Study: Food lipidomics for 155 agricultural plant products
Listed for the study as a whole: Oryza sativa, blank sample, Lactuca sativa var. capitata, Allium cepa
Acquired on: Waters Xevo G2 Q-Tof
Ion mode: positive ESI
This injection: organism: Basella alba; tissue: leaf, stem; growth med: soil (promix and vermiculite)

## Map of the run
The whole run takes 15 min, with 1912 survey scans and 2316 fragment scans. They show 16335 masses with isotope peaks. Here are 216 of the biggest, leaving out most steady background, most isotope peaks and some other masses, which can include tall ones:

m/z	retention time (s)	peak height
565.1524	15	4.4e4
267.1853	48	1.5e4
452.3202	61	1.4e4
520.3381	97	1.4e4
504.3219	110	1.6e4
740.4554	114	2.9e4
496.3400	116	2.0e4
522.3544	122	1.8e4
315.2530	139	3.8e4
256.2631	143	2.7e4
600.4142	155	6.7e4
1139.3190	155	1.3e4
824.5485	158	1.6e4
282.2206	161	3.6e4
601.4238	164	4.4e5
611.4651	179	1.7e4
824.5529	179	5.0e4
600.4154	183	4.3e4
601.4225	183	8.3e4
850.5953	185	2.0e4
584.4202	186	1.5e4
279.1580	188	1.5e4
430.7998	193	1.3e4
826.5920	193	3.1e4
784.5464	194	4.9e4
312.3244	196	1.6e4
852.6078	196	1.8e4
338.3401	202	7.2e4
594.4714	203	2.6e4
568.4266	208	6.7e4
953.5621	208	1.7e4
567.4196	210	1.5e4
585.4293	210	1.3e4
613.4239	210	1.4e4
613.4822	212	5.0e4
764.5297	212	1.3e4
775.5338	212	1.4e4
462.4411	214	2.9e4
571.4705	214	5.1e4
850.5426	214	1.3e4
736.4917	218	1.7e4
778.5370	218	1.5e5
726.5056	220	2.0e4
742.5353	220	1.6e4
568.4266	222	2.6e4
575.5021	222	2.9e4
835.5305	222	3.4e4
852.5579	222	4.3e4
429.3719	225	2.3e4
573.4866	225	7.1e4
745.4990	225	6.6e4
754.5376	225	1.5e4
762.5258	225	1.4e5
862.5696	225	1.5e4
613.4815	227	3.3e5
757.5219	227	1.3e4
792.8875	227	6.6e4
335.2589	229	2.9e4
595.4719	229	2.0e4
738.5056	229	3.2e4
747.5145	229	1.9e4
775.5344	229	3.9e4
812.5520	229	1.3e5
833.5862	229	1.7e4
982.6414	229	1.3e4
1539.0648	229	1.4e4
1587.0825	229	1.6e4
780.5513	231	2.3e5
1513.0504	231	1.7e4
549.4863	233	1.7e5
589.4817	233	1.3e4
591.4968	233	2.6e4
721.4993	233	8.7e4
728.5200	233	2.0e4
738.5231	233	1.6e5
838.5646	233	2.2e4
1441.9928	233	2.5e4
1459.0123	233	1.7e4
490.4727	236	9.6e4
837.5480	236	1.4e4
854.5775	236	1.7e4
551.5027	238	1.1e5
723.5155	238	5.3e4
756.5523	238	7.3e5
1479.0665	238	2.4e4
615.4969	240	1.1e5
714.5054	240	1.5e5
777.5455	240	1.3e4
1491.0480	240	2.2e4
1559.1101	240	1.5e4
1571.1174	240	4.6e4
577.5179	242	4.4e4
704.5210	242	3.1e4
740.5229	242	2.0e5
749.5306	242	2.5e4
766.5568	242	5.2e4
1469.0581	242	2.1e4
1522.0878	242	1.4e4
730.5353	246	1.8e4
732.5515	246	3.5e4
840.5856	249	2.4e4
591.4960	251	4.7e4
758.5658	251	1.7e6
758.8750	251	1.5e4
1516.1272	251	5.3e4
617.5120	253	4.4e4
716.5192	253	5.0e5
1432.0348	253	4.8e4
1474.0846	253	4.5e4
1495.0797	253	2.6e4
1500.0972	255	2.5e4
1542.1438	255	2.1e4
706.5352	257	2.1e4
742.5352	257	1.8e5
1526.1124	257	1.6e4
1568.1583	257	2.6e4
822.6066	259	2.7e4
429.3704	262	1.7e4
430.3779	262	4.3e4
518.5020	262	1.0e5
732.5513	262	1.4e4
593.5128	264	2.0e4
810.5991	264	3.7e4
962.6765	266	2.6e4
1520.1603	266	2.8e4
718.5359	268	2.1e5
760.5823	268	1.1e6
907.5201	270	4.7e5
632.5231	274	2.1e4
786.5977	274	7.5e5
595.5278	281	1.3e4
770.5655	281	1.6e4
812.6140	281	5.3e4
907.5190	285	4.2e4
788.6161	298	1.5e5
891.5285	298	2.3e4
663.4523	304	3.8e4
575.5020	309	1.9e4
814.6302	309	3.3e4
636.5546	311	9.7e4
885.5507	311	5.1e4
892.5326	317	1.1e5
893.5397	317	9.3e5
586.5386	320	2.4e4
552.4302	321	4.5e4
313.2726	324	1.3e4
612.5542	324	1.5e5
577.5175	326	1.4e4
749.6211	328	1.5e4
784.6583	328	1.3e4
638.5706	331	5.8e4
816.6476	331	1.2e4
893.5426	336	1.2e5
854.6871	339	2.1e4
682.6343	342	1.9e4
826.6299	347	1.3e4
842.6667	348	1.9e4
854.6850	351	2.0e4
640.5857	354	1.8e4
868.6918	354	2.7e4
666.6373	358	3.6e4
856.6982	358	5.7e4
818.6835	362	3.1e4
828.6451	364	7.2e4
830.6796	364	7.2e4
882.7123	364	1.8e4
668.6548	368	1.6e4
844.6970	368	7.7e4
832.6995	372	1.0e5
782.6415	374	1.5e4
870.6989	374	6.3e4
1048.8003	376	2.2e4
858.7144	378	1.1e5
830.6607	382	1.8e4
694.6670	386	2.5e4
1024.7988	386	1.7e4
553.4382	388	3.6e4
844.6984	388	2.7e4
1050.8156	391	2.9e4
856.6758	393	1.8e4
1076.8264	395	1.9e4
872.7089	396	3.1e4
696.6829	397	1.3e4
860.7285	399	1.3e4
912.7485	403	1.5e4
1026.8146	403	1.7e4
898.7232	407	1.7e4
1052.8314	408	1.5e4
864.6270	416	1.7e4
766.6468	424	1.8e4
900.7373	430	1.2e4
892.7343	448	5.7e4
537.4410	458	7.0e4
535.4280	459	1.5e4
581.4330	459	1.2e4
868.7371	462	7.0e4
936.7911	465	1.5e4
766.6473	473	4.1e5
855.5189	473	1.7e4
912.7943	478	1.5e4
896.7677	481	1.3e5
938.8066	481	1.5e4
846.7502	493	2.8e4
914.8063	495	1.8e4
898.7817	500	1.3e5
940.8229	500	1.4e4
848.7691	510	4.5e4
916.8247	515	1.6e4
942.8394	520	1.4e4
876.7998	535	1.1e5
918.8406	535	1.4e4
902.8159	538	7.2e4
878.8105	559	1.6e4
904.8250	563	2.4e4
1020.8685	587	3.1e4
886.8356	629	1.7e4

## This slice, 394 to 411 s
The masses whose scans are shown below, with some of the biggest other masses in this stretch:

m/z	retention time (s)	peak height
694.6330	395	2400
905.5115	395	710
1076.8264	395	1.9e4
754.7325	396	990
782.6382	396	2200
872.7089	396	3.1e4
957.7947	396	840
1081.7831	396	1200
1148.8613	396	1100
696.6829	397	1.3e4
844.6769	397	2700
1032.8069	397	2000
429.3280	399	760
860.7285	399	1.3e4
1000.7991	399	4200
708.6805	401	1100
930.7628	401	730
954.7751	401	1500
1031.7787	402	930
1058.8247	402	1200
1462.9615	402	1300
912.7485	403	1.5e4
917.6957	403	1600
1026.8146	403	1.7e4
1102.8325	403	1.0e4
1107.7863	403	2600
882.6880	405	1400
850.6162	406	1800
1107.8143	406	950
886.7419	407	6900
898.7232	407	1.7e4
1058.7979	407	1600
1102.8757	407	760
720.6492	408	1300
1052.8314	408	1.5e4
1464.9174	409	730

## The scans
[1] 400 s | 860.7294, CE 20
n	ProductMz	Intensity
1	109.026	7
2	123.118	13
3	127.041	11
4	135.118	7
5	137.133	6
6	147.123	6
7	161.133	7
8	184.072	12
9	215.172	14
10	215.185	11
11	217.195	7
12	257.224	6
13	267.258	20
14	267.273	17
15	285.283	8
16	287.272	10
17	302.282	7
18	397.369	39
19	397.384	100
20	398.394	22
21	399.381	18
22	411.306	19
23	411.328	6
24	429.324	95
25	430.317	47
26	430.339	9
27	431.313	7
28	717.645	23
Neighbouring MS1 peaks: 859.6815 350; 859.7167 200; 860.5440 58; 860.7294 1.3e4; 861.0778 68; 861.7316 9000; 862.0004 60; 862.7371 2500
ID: The ion is C53H98NO7+. Likely class: Steroids and steroid derivatives.
Annotated peaks:
  123.118 C9H15+
  137.133 C10H17+
  161.133 C12H17+
  217.195 C16H25+
  287.272 C21H35+
  302.282 C21H36N+
  397.369 C25H49O3+
  397.384 C29H49+
  399.381 C25H51O3+
  411.306 C31H39+
  411.328 C28H43O2+
  430.317 C23H44NO6+
  431.313 C27H43O4+

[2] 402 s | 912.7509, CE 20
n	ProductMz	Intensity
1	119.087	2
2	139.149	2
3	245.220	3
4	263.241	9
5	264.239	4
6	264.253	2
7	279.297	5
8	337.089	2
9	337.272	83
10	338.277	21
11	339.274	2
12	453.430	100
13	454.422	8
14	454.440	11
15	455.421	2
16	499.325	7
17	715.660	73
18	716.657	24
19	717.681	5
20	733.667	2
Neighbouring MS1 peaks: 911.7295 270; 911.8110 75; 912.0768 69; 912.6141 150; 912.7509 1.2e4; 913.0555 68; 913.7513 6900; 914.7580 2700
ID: Level 4: C53H102NO10+.
Annotated peaks:
  337.272 C21H37O3+
  453.430 C29H57O3+
  454.440 C32H56N+
  499.325 C27H47O8+
  715.660 C47H87O4+ (C6H15NO6 lost)
  716.657 C46H86NO4+ (C7H16O6 lost)
  717.681 C47H89O4+ (C6H13NO6 lost)

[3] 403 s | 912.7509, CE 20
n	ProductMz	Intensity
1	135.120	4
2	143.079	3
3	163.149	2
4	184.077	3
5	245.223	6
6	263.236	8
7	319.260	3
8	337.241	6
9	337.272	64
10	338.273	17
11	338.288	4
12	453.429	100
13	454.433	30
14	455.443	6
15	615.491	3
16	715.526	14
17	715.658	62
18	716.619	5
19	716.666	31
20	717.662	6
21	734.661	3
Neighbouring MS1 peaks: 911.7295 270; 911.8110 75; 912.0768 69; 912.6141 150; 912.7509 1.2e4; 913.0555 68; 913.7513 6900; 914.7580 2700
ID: Precursor ion composition C53H102NO10+; no structure assigned.
Annotated peaks:
  263.236 C18H31O+
  337.272 C21H37O3+
  453.429 C29H57O3+
  455.443 C29H59O3+
  715.658 C47H87O4+ (C6H15NO6 lost)
  716.666 C50H86NO+
  717.662 C43H89O7+ (C10H13NO3 lost)

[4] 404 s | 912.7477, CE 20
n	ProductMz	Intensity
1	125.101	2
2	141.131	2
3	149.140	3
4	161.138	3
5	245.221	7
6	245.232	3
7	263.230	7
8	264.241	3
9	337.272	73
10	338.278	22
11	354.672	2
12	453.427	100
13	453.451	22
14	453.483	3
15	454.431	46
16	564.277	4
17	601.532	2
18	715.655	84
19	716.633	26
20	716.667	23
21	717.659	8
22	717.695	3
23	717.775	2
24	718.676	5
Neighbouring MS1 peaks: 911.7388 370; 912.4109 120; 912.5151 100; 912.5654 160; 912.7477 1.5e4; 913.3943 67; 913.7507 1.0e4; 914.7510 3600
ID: Formula only (level 4): ion C53H102NO10+; adduct uncertain.
Annotated peaks:
  337.272 C21H37O3+
  453.427 C29H57O3+
  715.655 C47H87O4+ (C6H15NO6 lost)
  716.667 C50H86NO+
  718.676 C46H88NO4+ (C7H14O6 lost)

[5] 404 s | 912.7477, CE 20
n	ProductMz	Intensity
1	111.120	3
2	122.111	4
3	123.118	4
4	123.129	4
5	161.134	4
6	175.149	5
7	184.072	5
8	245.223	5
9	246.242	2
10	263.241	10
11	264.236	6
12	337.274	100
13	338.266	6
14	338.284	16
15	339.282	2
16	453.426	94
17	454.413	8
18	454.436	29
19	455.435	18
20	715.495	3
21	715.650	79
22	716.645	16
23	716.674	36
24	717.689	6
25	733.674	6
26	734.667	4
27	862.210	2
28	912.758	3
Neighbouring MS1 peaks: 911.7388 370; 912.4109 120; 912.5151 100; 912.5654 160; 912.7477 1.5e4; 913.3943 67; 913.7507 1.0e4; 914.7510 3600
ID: Level 4: C53H102NO10+.
Annotated peaks:
  175.149 C13H19+
  337.274 C21H37O3+
  338.284 C24H36N+
  715.650 C43H87O7+ (C10H15NO3 lost)
  717.689 C51H89O+
  733.674 C47H89O5+ (C6H13NO5 lost)
  912.758 C53H102NO10+ (precursor)

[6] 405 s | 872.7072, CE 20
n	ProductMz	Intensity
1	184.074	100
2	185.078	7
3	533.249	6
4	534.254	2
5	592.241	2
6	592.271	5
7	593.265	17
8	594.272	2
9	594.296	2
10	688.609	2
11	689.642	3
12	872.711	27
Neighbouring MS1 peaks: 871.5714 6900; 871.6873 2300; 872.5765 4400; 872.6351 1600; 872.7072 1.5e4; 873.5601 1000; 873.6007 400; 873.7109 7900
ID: Fragments are those of a phosphatidylcholine. Mass fits PC 42:1, C50H98NO8P, as [M+H]+.
Annotated peaks:
  184.074 C5H15NO4P+
  872.711 C50H99NO8P+ (precursor)

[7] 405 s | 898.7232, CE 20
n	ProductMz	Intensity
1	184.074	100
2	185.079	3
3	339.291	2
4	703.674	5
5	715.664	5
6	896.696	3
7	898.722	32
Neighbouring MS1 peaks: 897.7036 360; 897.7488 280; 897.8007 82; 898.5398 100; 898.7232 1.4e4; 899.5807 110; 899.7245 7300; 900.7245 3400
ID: Lipid: PC 44:2 (C52H100NO8P, [M+H]+).
Annotated peaks:
  184.074 C5H15NO4P+
  715.664 C47H87O4+ (C5H14NO4P lost)
  898.722 C52H101NO8P+ (precursor)

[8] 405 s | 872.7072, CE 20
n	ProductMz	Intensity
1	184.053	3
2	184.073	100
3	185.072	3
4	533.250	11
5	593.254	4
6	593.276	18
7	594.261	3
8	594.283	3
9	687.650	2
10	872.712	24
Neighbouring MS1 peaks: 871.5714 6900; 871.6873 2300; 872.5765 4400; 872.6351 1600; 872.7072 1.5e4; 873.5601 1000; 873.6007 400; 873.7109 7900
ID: PC 42:1, C50H98NO8P, [M+H]+; phosphatidylcholine by its class-specific fragments.
Annotated peaks:
  184.073 C5H15NO4P+
  872.712 C50H99NO8P+ (precursor)

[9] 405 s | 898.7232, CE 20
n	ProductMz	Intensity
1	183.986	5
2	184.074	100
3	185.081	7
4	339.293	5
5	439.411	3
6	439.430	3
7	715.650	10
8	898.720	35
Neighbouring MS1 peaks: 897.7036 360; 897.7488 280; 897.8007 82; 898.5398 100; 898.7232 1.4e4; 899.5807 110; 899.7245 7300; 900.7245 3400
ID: Fragments are those of a phosphatidylcholine. Mass fits PC 44:2, C52H100NO8P, as [M+H]+.
Annotated peaks:
  184.074 C5H15NO4P+
  185.081 C9H13O4+
  898.720 C52H101NO8P+ (precursor)

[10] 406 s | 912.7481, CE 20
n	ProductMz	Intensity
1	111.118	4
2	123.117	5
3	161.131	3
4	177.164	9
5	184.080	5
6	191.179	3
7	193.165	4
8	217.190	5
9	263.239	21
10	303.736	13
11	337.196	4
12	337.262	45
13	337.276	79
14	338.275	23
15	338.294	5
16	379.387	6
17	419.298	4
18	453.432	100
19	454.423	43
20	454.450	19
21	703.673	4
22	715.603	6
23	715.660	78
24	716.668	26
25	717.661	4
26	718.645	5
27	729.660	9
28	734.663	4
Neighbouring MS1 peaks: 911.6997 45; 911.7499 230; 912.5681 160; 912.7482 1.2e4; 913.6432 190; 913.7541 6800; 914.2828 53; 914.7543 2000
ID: Level 4: C53H102NO10+.
Annotated peaks:
  123.117 C9H15+
  177.164 C13H21+
  263.239 C18H31O+
  337.196 C26H25+
  419.298 C22H43O7+
  453.432 C29H57O3+
  454.423 C28H56NO3+
  715.603 C42H83O8+ (C11H19NO2 lost)
  715.660 C47H87O4+ (C6H15NO6 lost)
  716.668 C50H86NO+
  717.661 C43H89O7+ (C10H13NO3 lost)
  729.660 C44H89O7+ (C9H13NO3 lost)
  734.663 C46H88NO5+ (C7H14O5 lost)

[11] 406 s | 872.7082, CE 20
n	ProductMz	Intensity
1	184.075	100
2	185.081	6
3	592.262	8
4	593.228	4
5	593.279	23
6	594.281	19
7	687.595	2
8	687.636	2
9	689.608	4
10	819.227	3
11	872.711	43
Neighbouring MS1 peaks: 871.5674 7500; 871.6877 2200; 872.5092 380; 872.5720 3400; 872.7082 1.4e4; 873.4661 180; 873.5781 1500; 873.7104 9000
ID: [M+H]+ of PC 42:1, C50H98NO8P (rule-based lipid annotation).
Annotated peaks:
  689.608 C44H81O5+
  872.711 C50H99NO8P+ (precursor)

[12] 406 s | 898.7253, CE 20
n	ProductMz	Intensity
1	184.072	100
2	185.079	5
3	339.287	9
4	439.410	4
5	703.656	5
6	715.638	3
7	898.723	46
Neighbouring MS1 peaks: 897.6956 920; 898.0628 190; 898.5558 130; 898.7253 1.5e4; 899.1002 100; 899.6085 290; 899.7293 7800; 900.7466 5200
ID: [M+H]+ of PC 44:2, C52H100NO8P (rule-based lipid annotation).
Annotated peaks:
  184.072 C5H15NO4P+
  339.287 C21H39O3+
  898.723 C52H101NO8P+ (precursor)

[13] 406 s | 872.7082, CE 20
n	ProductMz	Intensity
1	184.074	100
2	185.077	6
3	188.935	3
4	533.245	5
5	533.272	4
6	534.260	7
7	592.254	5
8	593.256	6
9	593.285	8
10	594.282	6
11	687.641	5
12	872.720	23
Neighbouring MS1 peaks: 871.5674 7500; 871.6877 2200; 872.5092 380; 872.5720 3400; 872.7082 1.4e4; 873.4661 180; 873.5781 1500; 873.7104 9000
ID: phosphatidylcholine; PC 42:1; C50H98NO8P; [M+H]+.

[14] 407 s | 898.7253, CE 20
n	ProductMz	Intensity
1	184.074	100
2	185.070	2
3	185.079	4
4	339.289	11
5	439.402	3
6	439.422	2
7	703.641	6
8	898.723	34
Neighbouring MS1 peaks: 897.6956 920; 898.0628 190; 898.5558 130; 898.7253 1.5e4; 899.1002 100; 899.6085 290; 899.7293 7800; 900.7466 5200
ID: Lipid: PC 44:2 (C52H100NO8P, [M+H]+).
Annotated peaks:
  184.074 C5H15NO4P+
  339.289 C21H39O3+
  898.723 C52H101NO8P+ (precursor)

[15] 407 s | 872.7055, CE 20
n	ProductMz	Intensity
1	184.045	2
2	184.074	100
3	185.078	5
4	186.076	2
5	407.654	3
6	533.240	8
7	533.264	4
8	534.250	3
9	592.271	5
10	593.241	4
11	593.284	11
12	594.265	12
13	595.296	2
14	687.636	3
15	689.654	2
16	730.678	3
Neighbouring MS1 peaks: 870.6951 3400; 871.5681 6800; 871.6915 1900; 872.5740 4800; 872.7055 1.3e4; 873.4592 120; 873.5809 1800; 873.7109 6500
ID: PC 42:1, C50H98NO8P, [M+H]+; phosphatidylcholine by its class-specific fragments.
Annotated peaks:
  184.074 C5H15NO4P+

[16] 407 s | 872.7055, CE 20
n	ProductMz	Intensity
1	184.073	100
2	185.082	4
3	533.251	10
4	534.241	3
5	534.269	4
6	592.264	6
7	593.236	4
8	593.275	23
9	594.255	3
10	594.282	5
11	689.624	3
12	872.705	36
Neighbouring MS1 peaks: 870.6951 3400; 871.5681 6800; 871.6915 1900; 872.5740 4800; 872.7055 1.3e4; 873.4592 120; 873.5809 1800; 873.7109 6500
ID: phosphatidylcholine; PC 42:1; C50H98NO8P; [M+H]+.
Annotated peaks:
  184.073 C5H15NO4P+
  185.082 C9H13O4+
  872.705 C50H99NO8P+ (precursor)

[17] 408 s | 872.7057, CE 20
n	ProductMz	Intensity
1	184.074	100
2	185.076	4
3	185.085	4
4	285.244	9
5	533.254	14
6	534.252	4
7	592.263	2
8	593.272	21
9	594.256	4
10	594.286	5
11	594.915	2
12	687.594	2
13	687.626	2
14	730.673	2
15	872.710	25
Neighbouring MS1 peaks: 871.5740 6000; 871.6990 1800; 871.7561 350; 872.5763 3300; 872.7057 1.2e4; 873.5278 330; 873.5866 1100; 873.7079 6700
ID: Level 3: PC 42:1 | C50H98NO8P | [M+H]+.
Annotated peaks:
  184.074 C5H15NO4P+
  285.244 C17H33O3+
  872.710 C50H99NO8P+ (precursor)

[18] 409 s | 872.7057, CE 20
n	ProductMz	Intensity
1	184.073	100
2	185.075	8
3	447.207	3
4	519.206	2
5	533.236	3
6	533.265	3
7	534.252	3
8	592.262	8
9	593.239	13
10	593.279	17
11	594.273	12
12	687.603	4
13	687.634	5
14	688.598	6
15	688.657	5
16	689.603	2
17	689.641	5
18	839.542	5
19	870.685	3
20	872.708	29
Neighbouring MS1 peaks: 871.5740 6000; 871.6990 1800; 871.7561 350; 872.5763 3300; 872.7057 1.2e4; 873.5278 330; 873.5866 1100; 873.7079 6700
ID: Fragments are those of a phosphatidylcholine. Mass fits PC 42:1, C50H98NO8P, as [M+H]+.
Annotated peaks:
  184.073 C5H15NO4P+
  687.603 C41H84O5P+ (C9H15NO3 lost)
  688.598 C40H83NO5P+ (C10H16O3 lost)
  872.708 C50H99NO8P+ (precursor)

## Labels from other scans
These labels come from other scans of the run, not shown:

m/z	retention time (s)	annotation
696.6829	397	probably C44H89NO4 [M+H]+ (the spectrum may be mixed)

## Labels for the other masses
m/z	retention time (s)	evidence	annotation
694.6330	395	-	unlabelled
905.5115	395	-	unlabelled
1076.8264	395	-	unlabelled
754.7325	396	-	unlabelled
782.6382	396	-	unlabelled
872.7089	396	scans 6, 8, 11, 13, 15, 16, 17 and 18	PC 42:1, C50H98NO8P [M+H]+
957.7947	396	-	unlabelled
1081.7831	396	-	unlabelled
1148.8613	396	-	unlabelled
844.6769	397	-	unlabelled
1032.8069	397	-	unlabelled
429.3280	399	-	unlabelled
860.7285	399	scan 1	C53H98NO7+
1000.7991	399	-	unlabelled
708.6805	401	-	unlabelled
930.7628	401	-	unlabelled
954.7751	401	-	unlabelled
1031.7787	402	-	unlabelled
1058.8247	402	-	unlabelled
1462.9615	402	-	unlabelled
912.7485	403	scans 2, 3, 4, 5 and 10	C53H102NO10+
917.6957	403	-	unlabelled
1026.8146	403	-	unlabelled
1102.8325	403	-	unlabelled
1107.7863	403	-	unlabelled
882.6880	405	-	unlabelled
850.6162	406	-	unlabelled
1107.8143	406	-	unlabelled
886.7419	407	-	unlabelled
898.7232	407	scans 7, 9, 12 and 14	PC 44:2, C52H100NO8P [M+H]+
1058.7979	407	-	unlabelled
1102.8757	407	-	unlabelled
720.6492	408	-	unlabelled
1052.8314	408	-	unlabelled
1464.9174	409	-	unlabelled